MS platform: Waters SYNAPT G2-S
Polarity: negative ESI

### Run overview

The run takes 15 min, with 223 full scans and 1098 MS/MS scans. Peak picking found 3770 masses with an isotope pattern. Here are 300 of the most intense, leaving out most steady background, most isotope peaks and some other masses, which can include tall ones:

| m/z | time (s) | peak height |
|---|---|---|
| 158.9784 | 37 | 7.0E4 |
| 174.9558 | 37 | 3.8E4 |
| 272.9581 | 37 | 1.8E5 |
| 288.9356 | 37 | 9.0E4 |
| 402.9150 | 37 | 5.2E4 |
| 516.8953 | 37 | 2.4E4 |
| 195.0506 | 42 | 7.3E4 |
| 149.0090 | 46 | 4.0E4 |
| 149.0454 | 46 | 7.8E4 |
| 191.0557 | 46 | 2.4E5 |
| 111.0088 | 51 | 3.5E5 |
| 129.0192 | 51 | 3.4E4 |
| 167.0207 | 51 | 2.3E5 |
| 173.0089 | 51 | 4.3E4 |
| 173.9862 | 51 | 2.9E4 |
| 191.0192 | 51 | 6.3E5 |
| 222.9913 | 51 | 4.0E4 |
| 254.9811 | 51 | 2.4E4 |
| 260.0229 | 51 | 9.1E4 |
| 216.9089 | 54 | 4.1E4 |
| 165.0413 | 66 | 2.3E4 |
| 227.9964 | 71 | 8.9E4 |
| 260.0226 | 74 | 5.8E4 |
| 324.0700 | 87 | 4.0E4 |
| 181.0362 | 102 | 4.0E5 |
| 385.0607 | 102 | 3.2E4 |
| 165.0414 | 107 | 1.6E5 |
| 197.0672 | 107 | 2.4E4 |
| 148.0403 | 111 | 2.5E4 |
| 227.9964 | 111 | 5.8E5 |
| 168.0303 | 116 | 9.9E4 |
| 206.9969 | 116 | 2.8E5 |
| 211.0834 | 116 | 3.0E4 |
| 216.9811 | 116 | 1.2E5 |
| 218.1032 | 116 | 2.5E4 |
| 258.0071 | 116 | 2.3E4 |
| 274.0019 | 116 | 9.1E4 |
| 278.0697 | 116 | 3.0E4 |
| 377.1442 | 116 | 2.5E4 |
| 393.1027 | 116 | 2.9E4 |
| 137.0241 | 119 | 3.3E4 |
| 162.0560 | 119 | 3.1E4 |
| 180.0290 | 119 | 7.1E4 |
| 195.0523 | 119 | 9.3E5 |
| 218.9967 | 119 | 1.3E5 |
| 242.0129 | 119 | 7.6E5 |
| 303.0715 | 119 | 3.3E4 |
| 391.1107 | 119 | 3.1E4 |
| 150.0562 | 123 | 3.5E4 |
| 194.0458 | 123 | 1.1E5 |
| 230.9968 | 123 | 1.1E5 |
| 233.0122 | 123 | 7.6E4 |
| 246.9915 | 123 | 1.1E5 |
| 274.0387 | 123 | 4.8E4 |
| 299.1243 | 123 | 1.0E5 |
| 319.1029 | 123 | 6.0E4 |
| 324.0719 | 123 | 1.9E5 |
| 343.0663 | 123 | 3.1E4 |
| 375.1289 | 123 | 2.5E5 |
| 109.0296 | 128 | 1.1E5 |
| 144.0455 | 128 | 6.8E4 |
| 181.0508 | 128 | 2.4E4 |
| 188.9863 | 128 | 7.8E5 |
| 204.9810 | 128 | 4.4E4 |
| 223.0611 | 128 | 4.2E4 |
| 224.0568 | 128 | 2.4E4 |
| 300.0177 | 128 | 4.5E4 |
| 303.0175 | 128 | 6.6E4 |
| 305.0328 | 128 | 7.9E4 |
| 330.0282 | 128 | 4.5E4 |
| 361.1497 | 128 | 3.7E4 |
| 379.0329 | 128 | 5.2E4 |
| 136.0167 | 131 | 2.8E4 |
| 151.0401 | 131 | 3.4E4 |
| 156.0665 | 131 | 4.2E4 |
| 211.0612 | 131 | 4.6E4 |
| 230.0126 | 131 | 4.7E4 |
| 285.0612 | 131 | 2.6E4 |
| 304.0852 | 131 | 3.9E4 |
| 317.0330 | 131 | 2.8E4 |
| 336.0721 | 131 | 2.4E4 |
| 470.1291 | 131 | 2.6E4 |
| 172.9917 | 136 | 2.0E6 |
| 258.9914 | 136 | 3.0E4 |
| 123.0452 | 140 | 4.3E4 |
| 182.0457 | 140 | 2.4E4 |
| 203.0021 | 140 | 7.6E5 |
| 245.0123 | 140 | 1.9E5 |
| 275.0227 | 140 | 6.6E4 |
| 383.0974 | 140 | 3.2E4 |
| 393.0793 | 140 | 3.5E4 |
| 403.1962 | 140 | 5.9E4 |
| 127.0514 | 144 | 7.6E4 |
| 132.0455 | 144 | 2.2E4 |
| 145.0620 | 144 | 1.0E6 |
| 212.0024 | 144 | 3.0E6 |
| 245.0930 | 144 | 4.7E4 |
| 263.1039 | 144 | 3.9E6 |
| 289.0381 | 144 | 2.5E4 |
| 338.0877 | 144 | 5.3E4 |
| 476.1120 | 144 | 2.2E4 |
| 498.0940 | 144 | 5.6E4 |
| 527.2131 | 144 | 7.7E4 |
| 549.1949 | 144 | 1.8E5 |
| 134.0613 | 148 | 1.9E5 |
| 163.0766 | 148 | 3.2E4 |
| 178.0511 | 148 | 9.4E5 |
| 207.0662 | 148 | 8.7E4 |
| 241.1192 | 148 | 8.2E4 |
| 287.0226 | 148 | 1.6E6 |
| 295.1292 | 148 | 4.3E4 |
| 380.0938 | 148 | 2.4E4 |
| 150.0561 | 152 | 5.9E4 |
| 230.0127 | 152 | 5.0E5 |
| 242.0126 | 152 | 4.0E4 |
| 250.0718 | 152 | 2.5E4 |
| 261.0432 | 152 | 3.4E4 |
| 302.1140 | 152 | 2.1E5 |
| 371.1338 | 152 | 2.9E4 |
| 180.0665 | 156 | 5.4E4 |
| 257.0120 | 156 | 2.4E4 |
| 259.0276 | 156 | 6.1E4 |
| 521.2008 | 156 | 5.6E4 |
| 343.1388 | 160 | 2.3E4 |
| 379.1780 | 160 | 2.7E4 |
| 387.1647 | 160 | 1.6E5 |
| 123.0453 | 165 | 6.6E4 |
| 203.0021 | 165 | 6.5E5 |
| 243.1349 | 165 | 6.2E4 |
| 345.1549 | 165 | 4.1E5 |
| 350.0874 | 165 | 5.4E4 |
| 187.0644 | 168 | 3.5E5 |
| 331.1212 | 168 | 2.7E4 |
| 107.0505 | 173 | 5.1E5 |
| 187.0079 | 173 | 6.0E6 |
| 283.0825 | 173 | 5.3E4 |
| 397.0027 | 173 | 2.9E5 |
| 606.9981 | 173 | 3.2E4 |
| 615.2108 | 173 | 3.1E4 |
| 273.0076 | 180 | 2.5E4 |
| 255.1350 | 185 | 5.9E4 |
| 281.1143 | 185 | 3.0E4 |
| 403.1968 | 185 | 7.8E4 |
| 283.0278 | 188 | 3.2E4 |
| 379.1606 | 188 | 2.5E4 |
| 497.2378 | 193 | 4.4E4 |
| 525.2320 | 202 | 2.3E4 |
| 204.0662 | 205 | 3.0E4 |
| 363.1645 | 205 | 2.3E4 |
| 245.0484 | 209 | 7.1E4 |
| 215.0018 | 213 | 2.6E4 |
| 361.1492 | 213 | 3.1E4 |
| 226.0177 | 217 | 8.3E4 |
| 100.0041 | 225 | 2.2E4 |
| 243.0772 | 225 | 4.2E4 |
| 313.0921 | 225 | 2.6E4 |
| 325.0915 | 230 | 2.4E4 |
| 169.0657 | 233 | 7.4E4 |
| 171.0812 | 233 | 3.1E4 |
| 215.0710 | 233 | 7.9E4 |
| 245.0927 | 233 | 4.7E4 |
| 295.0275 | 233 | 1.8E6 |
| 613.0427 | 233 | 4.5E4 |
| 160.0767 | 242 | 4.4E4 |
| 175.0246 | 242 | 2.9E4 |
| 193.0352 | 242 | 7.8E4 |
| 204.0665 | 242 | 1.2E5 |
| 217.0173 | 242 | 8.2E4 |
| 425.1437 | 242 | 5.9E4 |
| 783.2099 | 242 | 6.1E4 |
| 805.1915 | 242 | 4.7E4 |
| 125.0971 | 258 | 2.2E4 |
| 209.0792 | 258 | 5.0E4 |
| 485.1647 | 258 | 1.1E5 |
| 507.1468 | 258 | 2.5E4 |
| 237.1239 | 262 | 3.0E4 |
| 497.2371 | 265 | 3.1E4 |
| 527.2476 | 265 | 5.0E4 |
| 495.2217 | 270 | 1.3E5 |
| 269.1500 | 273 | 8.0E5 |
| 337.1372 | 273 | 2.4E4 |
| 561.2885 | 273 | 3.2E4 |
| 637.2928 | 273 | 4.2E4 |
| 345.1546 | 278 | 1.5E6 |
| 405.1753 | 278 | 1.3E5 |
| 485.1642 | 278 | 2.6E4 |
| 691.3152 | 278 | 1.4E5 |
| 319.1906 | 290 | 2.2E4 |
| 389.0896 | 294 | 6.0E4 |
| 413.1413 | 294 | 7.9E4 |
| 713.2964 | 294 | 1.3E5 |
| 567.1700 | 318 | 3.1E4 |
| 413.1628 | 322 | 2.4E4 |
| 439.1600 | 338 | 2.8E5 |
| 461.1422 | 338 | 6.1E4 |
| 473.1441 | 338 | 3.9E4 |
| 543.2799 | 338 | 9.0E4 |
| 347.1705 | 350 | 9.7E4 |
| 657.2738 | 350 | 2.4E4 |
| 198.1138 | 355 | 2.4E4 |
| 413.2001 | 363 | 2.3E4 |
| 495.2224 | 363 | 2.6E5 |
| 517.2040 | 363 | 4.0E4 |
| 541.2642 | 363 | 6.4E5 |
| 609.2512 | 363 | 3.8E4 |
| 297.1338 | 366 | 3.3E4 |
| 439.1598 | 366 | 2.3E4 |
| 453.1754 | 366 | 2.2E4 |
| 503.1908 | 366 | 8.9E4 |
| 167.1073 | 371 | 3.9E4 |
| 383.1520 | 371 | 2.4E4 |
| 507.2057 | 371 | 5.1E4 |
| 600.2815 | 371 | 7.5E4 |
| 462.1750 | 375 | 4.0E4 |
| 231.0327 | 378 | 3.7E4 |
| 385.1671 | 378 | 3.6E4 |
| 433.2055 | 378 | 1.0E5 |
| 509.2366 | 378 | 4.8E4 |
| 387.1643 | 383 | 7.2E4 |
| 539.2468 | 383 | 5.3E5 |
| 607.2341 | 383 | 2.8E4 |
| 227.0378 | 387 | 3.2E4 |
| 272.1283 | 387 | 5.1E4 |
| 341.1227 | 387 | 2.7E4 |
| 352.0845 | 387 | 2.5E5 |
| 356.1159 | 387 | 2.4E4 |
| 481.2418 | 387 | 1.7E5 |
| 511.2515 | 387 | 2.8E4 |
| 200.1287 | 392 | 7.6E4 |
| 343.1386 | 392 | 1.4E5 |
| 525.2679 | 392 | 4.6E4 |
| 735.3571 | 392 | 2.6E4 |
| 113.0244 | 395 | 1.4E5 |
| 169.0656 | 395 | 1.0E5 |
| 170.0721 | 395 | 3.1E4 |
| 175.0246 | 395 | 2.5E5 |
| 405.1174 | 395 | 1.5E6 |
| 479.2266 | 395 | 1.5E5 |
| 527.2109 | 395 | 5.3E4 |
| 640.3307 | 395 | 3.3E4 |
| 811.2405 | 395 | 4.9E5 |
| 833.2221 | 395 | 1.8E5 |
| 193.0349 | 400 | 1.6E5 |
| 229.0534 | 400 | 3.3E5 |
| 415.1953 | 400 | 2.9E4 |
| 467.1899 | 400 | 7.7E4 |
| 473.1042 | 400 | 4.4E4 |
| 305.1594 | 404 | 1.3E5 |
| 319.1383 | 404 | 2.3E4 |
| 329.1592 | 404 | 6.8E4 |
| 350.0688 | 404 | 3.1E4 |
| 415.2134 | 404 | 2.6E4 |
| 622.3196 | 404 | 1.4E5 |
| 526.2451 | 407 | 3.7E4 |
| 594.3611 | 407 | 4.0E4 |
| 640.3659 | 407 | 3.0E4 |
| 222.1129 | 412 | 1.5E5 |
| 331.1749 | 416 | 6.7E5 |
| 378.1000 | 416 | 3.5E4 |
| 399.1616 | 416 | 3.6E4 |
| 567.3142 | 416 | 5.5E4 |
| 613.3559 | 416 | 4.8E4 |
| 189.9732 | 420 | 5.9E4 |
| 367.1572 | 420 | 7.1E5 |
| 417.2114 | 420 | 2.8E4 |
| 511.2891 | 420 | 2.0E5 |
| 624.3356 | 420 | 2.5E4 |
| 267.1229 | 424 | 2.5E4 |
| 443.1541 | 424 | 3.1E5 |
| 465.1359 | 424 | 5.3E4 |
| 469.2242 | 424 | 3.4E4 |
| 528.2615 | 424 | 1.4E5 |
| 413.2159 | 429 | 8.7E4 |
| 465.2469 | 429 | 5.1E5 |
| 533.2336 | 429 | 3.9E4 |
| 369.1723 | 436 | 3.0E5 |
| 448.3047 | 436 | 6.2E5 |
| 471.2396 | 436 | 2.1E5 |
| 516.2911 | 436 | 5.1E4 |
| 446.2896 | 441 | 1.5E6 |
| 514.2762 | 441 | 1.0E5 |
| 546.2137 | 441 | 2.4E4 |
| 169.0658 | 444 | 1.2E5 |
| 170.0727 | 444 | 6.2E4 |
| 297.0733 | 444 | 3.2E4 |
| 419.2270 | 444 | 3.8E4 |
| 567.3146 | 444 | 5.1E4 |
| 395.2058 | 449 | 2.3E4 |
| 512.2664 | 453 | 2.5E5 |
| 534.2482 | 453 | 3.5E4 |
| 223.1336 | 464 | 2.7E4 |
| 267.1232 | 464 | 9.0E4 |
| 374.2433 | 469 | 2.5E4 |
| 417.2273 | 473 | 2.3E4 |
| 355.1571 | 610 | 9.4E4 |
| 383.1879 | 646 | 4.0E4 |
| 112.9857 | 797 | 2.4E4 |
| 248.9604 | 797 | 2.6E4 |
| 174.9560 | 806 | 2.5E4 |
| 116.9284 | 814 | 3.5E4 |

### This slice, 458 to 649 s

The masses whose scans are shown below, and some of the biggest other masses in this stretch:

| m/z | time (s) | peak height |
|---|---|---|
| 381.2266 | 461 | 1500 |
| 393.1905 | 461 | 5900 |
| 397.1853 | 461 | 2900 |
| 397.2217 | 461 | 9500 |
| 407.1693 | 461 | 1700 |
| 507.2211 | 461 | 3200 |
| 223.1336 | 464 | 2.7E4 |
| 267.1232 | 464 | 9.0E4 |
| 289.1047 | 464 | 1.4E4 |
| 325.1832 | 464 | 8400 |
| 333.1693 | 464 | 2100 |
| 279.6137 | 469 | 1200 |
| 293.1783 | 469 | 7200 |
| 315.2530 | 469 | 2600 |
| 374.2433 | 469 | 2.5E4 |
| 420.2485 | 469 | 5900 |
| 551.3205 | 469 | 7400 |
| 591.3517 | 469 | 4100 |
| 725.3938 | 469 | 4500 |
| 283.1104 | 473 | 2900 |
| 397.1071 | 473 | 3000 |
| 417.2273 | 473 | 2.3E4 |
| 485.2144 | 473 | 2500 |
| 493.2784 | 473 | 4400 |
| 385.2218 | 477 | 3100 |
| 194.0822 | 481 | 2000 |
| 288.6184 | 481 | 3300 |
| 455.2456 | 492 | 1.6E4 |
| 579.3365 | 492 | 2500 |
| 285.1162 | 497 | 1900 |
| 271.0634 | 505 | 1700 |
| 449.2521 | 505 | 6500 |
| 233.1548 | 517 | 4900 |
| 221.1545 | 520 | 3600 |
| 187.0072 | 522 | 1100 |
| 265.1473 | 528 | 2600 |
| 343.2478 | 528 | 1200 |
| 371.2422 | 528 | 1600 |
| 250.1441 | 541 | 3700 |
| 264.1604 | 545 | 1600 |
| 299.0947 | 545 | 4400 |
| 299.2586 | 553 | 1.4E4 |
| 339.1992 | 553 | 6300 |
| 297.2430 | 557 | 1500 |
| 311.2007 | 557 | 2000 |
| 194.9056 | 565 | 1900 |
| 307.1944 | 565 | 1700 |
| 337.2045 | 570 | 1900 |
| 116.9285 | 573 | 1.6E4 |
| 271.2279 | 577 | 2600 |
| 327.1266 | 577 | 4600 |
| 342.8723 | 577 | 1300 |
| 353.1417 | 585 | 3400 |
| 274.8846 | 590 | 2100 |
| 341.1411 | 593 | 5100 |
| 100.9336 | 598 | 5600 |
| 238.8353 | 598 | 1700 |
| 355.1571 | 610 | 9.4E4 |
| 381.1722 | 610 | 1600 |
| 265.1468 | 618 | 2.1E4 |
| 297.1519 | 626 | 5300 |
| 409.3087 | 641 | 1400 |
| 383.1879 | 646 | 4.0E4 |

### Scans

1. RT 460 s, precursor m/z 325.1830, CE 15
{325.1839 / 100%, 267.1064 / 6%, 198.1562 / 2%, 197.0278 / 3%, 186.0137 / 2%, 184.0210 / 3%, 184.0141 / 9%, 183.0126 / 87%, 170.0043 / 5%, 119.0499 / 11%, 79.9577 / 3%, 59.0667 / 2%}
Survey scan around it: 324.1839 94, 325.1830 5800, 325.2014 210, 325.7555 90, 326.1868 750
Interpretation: Reads as iron adduct ion (FeC12H33N2O4-). (p = 0.54)

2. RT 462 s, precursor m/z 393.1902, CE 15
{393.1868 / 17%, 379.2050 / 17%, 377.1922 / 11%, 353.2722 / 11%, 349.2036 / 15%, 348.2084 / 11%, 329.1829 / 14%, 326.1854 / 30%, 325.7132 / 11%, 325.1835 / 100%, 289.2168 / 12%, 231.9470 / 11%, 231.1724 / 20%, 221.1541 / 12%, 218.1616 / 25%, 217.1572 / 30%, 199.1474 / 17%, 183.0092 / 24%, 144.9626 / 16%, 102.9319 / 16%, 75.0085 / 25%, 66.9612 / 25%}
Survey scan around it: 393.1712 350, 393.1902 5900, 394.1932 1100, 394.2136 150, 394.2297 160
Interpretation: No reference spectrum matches. Formula: undetermined. Losses from the precursor: C6H8O6 to 217.1572.

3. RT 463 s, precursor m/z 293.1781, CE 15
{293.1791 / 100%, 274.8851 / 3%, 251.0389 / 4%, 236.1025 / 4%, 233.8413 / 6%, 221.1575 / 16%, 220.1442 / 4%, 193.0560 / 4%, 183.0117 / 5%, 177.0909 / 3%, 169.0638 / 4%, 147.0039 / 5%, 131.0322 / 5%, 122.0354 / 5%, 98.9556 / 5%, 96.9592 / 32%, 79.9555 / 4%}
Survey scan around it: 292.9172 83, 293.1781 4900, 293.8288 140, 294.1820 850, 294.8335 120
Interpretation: Ion formula C14H29O4S-; adduct and structure open. This scan alone may not settle the call.

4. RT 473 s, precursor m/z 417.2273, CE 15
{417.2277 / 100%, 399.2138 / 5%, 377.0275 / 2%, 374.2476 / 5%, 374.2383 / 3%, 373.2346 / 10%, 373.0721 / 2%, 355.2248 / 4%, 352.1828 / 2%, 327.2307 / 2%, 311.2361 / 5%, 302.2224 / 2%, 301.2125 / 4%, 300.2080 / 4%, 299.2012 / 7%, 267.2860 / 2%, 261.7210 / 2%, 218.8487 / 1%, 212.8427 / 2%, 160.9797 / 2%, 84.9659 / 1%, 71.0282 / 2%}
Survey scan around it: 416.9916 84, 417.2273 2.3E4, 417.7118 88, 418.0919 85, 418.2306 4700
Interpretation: C24H33O6-; most likely C24H34O6 as [M-H]-. No structure assigned.

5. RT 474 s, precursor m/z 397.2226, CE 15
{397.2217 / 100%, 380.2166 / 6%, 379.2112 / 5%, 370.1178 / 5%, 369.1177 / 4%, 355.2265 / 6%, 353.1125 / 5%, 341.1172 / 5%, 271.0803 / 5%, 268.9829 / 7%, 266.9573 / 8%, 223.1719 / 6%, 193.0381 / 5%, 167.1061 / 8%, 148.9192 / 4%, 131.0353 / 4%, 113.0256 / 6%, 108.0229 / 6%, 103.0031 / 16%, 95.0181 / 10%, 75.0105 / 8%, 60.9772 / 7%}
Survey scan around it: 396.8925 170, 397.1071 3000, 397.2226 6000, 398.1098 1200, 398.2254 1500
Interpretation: Best ion formula, uncertain: C21H33O7-.

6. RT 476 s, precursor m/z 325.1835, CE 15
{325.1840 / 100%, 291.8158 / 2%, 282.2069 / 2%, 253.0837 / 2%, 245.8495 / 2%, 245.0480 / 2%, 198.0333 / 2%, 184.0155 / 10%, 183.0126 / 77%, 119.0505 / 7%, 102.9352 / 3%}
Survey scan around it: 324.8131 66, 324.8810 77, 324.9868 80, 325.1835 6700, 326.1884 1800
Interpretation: C18H29O3S-; most likely C18H30O3S as [M-H]-. No structure assigned. (p = 0.93). Class: Benzene and substituted derivatives. This scan alone may not settle the call.
Peak assignments:
  119.0505 C8H7O-
  183.0126 C8H7O3S- (C10H22 lost)
  325.1840 precursor
Possible structures for C18H30O3S [M-H]- (probability):
  4-dodecan-3-ylbenzenesulfonic acid, CCCCCCCCCC(CC)c1ccc(S(=O)(=O)O)cc1, p=16%
  4-dodecan-6-ylbenzenesulfonic acid, CCCCCCC(CCCCC)c1ccc(S(=O)(=O)O)cc1, p=11%
  4-dodecan-2-ylbenzenesulfonic acid, CCCCCCCCCCC(C)c1ccc(S(=O)(=O)O)cc1, p=6%
  Dodecylbenzenesulfonic acid, CCCCCCCCCCCCc1ccc(S(=O)(=O)O)cc1, p=5%
  something else, p=62%

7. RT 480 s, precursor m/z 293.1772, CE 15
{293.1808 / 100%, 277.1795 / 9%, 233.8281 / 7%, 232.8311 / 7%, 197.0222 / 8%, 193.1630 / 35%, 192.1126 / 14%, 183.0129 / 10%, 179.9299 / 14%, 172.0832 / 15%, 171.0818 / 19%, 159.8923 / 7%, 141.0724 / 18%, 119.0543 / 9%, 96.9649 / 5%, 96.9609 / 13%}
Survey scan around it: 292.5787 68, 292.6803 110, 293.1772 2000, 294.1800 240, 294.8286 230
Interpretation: Best ion formula, uncertain: C14H29O4S-. This scan alone may not settle the call.

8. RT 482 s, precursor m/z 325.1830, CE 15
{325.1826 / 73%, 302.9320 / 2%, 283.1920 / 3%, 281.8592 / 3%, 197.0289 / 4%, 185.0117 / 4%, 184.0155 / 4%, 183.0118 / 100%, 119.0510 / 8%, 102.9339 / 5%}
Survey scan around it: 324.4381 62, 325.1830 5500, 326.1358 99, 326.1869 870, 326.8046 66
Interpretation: C18H29O3S-; most likely C18H30O3S as [M-H]-. No structure assigned. (p = 0.93). Class: Benzene and substituted derivatives. This scan alone may not settle the call.
Peak assignments:
  119.0510 C8H7O-
  183.0118 C8H7O3S- (C10H22 lost)
  197.0289 C9H9O3S- (C9H20 lost)
  325.1826 precursor
Possible structures for C18H30O3S [M-H]- (probability):
  4-dodecan-3-ylbenzenesulfonic acid, CCCCCCCCCC(CC)c1ccc(S(=O)(=O)O)cc1, p=16%
  4-dodecan-6-ylbenzenesulfonic acid, CCCCCCC(CCCCC)c1ccc(S(=O)(=O)O)cc1, p=11%
  4-dodecan-2-ylbenzenesulfonic acid, CCCCCCCCCCC(C)c1ccc(S(=O)(=O)O)cc1, p=6%
  Dodecylbenzenesulfonic acid, CCCCCCCCCCCCc1ccc(S(=O)(=O)O)cc1, p=5%
  something else, p=62%

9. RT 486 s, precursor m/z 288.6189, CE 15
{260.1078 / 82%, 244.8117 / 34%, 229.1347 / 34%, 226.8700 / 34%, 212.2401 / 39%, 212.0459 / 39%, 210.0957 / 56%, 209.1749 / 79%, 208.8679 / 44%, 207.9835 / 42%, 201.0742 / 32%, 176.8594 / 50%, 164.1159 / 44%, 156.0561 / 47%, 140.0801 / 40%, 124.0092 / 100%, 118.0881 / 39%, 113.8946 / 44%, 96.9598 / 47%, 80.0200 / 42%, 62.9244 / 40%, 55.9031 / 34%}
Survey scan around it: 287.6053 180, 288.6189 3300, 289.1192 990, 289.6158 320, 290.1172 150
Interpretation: Likely multiply charged ion. Another ion of the same compound would help confirm this. (p = 0.90)

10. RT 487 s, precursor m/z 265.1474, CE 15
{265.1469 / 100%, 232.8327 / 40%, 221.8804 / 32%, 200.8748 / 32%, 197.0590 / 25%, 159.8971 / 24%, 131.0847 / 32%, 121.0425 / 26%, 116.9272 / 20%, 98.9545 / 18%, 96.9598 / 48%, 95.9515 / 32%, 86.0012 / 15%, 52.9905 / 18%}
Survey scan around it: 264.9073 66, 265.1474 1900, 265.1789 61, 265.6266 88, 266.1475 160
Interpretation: Best ion formula, uncertain: C12H25O4S-. This scan alone may not settle the call.

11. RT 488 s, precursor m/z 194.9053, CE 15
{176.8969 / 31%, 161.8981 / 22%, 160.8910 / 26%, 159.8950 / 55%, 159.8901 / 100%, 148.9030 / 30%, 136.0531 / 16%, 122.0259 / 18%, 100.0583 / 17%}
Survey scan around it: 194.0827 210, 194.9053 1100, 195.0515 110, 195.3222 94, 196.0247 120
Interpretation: Likely inorganic or metal-containing ion. This scan alone may not settle the call. (p = 0.78) The spectrum may be mixed.

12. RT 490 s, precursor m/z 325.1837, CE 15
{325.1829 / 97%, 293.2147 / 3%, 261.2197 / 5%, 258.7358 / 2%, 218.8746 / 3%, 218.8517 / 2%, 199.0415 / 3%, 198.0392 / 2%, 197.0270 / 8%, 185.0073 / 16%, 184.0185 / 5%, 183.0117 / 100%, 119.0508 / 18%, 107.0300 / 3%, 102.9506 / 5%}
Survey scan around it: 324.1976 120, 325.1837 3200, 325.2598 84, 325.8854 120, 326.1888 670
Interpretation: [M-H]- of C18H30O3S; a weak lead is 4-dodecan-6-ylbenzenesulfonic acid, CCCCCCC(CCCCC)c1ccc(S(=O)(=O)O)cc1 or something close to it. (p = 0.51). Class: Benzene and substituted derivatives. This scan alone may not settle the call.
Peak assignments:
  119.0508 C8H7O-
  183.0117 C8H7O3S- (C10H22 lost)
  197.0270 C9H9O3S- (C9H20 lost)
  325.1829 precursor

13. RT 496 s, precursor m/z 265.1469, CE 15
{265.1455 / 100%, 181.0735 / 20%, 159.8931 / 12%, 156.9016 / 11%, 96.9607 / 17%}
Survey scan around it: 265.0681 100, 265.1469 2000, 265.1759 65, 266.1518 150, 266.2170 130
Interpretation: Best ion formula, uncertain: C12H25O4S-. This scan alone may not settle the call.

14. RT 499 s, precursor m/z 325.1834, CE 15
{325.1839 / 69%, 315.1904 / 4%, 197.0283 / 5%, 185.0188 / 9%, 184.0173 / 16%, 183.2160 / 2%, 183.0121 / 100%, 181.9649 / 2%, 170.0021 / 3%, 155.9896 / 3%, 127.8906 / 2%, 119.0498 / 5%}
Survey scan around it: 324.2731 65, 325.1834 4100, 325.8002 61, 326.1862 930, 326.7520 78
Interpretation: Reads as iron adduct ion (FeC12H33N2O4-). (p = 0.54)

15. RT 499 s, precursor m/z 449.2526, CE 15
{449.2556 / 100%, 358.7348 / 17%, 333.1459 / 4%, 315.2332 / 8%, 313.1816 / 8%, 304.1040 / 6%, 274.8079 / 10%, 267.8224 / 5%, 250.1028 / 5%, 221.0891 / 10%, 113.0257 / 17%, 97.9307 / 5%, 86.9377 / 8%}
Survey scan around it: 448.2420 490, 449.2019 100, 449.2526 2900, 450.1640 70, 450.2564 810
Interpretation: Best ion formula, uncertain: C25H37O7-. This scan alone may not settle the call.

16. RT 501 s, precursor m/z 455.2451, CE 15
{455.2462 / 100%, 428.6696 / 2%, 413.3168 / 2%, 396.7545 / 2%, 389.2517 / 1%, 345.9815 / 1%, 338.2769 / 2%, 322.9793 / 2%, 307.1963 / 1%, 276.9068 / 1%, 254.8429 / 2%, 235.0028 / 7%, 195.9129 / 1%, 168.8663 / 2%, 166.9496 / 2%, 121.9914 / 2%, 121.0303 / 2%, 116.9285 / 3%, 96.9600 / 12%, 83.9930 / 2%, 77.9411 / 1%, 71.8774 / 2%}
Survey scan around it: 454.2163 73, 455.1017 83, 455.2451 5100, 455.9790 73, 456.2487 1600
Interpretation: Ion formula C24H39O6S-; adduct and structure open. This scan alone may not settle the call.

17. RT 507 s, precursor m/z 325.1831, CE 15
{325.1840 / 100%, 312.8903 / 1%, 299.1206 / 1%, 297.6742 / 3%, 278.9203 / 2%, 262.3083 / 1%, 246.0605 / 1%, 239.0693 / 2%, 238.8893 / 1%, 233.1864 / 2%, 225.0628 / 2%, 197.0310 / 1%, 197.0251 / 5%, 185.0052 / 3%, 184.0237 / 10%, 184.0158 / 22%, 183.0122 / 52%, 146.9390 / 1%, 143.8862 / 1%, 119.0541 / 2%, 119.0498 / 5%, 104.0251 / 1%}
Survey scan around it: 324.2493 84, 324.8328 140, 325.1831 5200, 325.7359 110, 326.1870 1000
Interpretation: [M-H]- of C18H30O3S; a weak lead is 4-dodecan-6-ylbenzenesulfonic acid, CCCCCCC(CCCCC)c1ccc(S(=O)(=O)O)cc1 or something close to it. (p = 0.51). Class: Benzene and substituted derivatives. This scan alone may not settle the call.
Peak assignments:
  119.0498 C8H7O-
  183.0122 C8H7O3S- (C10H22 lost)
  325.1840 precursor

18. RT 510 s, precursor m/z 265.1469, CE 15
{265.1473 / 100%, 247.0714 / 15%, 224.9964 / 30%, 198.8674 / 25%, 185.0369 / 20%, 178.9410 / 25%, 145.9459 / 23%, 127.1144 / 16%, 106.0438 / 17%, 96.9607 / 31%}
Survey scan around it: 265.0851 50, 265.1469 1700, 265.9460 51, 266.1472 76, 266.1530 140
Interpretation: Best ion formula, uncertain: C12H25O4S-. This scan alone may not settle the call. Much of the strong signal is not assigned to this ion.

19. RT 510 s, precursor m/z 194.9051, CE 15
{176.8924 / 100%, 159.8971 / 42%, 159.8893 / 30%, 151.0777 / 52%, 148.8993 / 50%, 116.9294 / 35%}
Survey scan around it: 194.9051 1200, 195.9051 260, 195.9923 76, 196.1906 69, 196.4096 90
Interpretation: Likely inorganic or metal-containing ion. This scan alone may not settle the call. (p = 0.78)

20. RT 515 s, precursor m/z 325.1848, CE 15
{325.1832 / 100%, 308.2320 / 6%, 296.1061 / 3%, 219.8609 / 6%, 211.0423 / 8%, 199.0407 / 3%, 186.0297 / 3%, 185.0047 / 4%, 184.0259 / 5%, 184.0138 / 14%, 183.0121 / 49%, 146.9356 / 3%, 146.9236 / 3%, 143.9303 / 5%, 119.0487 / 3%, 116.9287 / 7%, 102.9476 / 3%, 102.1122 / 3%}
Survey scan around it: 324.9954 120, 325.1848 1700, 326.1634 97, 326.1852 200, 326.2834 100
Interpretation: [M-H]- of C18H30O3S; a weak lead is Dodecylbenzenesulfonic acid, CCCCCCCCCCCCc1ccc(S(=O)(=O)O)cc1 or something close to it. (p = 0.61). Class: Benzene and substituted derivatives.
Peak assignments:
  183.0121 C8H7O3S- (C10H22 lost)
  211.0423 C10H11O3S- (C8H18 lost)
  325.1832 precursor
Possible structures for C18H30O3S [M-H]- (probability):
  Dodecylbenzenesulfonic acid, CCCCCCCCCCCCc1ccc(S(=O)(=O)O)cc1, p=30%
  4-dodecan-3-ylbenzenesulfonic acid, CCCCCCCCCC(CC)c1ccc(S(=O)(=O)O)cc1, p=5%
  something else, p=65%

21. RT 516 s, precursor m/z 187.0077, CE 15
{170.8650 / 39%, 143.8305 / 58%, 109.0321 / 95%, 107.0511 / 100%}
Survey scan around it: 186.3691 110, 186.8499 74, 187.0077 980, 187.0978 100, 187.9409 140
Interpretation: Ion formula C7H7O4S-; adduct and structure open. This scan alone may not settle the call. Much of the strong signal is not assigned to this ion. The spectrum may be mixed.

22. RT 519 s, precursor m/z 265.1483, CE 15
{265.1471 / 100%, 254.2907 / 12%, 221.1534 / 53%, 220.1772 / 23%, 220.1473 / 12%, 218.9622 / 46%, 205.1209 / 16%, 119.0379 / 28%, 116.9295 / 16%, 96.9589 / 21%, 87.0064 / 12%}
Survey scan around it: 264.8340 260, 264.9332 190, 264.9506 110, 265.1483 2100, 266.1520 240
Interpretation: Ion formula C12H25O4S-; adduct and structure open. This scan alone may not settle the call. Much of the strong signal is not assigned to this ion.

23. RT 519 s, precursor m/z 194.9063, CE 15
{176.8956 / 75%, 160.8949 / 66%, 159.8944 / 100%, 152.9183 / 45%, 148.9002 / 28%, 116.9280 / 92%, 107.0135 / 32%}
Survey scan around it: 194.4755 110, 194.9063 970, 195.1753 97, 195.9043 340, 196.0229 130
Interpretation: Likely inorganic or metal-containing ion. (p = 0.80) The spectrum may be mixed.

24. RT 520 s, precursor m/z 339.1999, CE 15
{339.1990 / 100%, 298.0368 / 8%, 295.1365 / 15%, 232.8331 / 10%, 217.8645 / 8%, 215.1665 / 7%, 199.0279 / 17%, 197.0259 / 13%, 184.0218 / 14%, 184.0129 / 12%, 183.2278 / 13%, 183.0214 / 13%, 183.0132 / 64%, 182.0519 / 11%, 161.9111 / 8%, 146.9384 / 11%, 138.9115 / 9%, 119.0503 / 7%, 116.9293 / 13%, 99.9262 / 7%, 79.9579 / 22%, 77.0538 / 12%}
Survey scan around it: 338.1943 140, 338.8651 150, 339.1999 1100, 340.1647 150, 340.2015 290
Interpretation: Best ion formula, uncertain: C19H31O3S-. The spectrum may be mixed.

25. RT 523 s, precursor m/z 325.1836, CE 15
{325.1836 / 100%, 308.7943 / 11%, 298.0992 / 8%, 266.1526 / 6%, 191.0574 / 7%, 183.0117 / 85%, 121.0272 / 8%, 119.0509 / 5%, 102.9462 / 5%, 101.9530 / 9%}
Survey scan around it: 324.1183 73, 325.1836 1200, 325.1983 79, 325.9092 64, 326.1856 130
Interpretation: Best ion formula, uncertain: C18H29O3S-. (p = 0.58).
Peak assignments:
  119.0509 C8H7O-
  183.0117 C8H7O3S- (C10H22 lost)
  325.1836 precursor
Possible structures for C18H30O3S [M-H]- (probability):
  Dodecylbenzenesulfonic acid, CCCCCCCCCCCCc1ccc(S(=O)(=O)O)cc1, p=29%
  4-dodecan-3-ylbenzenesulfonic acid, CCCCCCCCCC(CC)c1ccc(S(=O)(=O)O)cc1, p=5%
  something else, p=66%

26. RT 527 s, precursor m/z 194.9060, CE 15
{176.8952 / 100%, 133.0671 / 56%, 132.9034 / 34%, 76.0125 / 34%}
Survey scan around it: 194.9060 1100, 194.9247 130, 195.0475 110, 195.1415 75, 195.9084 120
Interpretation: Likely inorganic or metal-containing ion. This scan alone may not settle the call. (p = 0.78) The spectrum may be mixed.

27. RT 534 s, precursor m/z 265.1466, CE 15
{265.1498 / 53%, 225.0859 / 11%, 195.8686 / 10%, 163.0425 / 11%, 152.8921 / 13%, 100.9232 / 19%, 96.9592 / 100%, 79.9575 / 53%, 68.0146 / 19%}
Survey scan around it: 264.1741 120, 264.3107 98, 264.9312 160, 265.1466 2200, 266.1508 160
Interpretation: Likely Dodecyl sulfate, CCCCCCCCCCCCOS(=O)(=O)O or a close isomer (C12H26O4S, [M-H]-). (p = 0.85). Class: Organic sulfuric acids and derivatives. This scan alone may not settle the call.
Peak assignments:
  96.9592 HO4S- (C12H24 lost)
  163.0425 C6H11O3S- (C6H14O lost)
  265.1498 precursor

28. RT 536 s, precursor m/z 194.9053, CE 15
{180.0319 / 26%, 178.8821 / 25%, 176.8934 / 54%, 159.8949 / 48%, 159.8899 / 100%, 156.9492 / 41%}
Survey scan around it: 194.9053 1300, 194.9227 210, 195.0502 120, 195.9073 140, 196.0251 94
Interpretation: Likely inorganic or metal-containing ion. This scan alone may not settle the call. (p = 0.78) The spectrum may be mixed.

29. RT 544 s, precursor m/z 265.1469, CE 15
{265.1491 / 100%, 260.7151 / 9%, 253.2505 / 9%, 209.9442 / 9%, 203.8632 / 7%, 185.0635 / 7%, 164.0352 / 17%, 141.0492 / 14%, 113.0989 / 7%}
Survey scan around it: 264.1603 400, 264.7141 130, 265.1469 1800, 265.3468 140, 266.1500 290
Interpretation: Best ion formula, uncertain: C12H25O4S-. This scan alone may not settle the call.

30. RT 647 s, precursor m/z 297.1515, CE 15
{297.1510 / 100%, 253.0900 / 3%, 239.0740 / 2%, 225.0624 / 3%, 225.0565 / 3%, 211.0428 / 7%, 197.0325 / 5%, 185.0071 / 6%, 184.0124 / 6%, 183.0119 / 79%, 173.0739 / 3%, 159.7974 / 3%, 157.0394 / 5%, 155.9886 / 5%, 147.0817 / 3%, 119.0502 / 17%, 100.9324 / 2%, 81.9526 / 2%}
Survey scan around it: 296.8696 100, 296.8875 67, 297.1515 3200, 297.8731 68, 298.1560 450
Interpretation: C16H25O3S-; most likely C16H26O3S as [M-H]-. No structure assigned. (p = 0.96). Class: Benzene and substituted derivatives.
Peak assignments:
  119.0502 C8H7O- (C8H18O2S lost)
  183.0119 C8H7O3S- (C8H18 lost)
  211.0428 C10H11O3S- (C6H14 lost)
  297.1510 precursor
Possible structures for C16H26O3S [M-H]- (probability):
  4-decan-5-ylbenzenesulfonic acid, CCCCCC(CCCC)c1ccc(S(=O)(=O)O)cc1, p=13%
  4-decan-3-ylbenzenesulfonic acid, CCCCCCCC(CC)c1ccc(S(=O)(=O)O)cc1, p=4%
  C10-LAS, CCCCCCC(CCC)c1ccc(S(=O)(=O)O)cc1, p=4%
  something else, p=79%

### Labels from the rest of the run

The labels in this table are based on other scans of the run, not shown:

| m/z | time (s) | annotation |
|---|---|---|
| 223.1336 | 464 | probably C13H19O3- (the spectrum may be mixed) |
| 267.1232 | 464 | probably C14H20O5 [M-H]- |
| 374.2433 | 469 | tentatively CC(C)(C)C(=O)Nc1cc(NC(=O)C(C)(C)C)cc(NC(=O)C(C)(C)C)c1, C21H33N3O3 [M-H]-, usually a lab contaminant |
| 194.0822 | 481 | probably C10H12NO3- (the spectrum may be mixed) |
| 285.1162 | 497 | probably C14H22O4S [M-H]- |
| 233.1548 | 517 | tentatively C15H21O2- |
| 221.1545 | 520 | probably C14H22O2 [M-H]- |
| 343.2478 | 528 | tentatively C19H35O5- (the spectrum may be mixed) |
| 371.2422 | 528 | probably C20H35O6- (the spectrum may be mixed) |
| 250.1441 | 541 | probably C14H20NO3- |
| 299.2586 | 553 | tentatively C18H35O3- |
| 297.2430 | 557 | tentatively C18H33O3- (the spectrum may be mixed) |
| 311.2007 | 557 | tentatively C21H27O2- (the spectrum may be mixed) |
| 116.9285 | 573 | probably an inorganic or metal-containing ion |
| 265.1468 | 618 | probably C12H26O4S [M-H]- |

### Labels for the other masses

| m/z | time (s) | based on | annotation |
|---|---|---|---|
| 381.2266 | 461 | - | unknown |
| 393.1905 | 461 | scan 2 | unknown |
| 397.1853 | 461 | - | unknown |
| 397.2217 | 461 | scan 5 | tentatively C21H33O7- |
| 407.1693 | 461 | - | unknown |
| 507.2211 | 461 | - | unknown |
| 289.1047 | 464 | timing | probably [M+Na-2H]- of the molecule that gives 267.1232 (C14H20O5) |
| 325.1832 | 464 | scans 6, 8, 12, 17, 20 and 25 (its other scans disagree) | tentatively 4-dodecan-6-ylbenzenesulfonic acid or an isomer, C18H30O3S [M-H]-, usually a lab contaminant |
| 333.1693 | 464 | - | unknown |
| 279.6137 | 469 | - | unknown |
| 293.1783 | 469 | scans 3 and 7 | probably C14H29O4S- |
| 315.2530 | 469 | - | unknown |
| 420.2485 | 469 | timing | probably [M+HCOO]- of the molecule that gives 374.2433 (C21H33N3O3), usually a lab contaminant |
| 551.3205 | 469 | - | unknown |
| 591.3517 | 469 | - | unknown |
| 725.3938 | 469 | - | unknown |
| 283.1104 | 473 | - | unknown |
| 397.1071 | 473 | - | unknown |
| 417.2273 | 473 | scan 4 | probably C24H34O6 [M-H]- |
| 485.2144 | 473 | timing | probably [M-H+HCOONa]- of the molecule that gives 417.2273 (C24H34O6) |
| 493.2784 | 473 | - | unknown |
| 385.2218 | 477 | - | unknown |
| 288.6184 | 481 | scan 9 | probably a multiply charged ion |
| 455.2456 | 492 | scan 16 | probably C24H39O6S- |
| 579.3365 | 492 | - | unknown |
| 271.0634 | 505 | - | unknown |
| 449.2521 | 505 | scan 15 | tentatively C25H37O7- |
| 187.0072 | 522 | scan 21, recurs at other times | probably C7H7O4S- (the spectrum may be mixed) (perhaps background, or a peak's tail) |
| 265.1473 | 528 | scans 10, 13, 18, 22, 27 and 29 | likely Dodecyl sulfate or an isomer, C12H26O4S [M-H]-, usually a lab contaminant |
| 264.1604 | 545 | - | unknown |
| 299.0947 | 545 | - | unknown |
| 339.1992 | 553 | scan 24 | tentatively C19H31O3S- (the spectrum may be mixed) |
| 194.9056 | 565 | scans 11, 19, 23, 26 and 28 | probably an inorganic or metal-containing ion |
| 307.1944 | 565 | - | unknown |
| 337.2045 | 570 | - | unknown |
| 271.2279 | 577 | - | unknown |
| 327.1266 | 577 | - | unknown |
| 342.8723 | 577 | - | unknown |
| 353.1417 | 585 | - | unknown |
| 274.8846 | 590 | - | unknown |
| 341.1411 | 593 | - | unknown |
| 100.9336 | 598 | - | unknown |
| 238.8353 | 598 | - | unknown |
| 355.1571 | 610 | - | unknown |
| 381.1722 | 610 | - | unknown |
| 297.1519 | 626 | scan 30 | probably C16H26O3S [M-H]- |
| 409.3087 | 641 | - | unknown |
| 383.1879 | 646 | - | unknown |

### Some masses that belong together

- At 464 s, 2 masses probably come from one molecule, C14H20O5: 267.1232 [M-H]- and 289.1047 [M+Na-2H]-.
- At 469 s, 2 masses probably come from one molecule, tentatively CC(C)(C)C(=O)Nc1cc(NC(=O)C(C)(C)C)cc(NC(=O)C(C)(C)C)c1 (C21H33N3O3), usually a lab contaminant: 374.2433 [M-H]- and 420.2485 [M+HCOO]-.
- At 473 s, 2 masses probably come from one molecule, C24H34O6: 417.2273 [M-H]- and 485.2144 [M-H+HCOONa]-.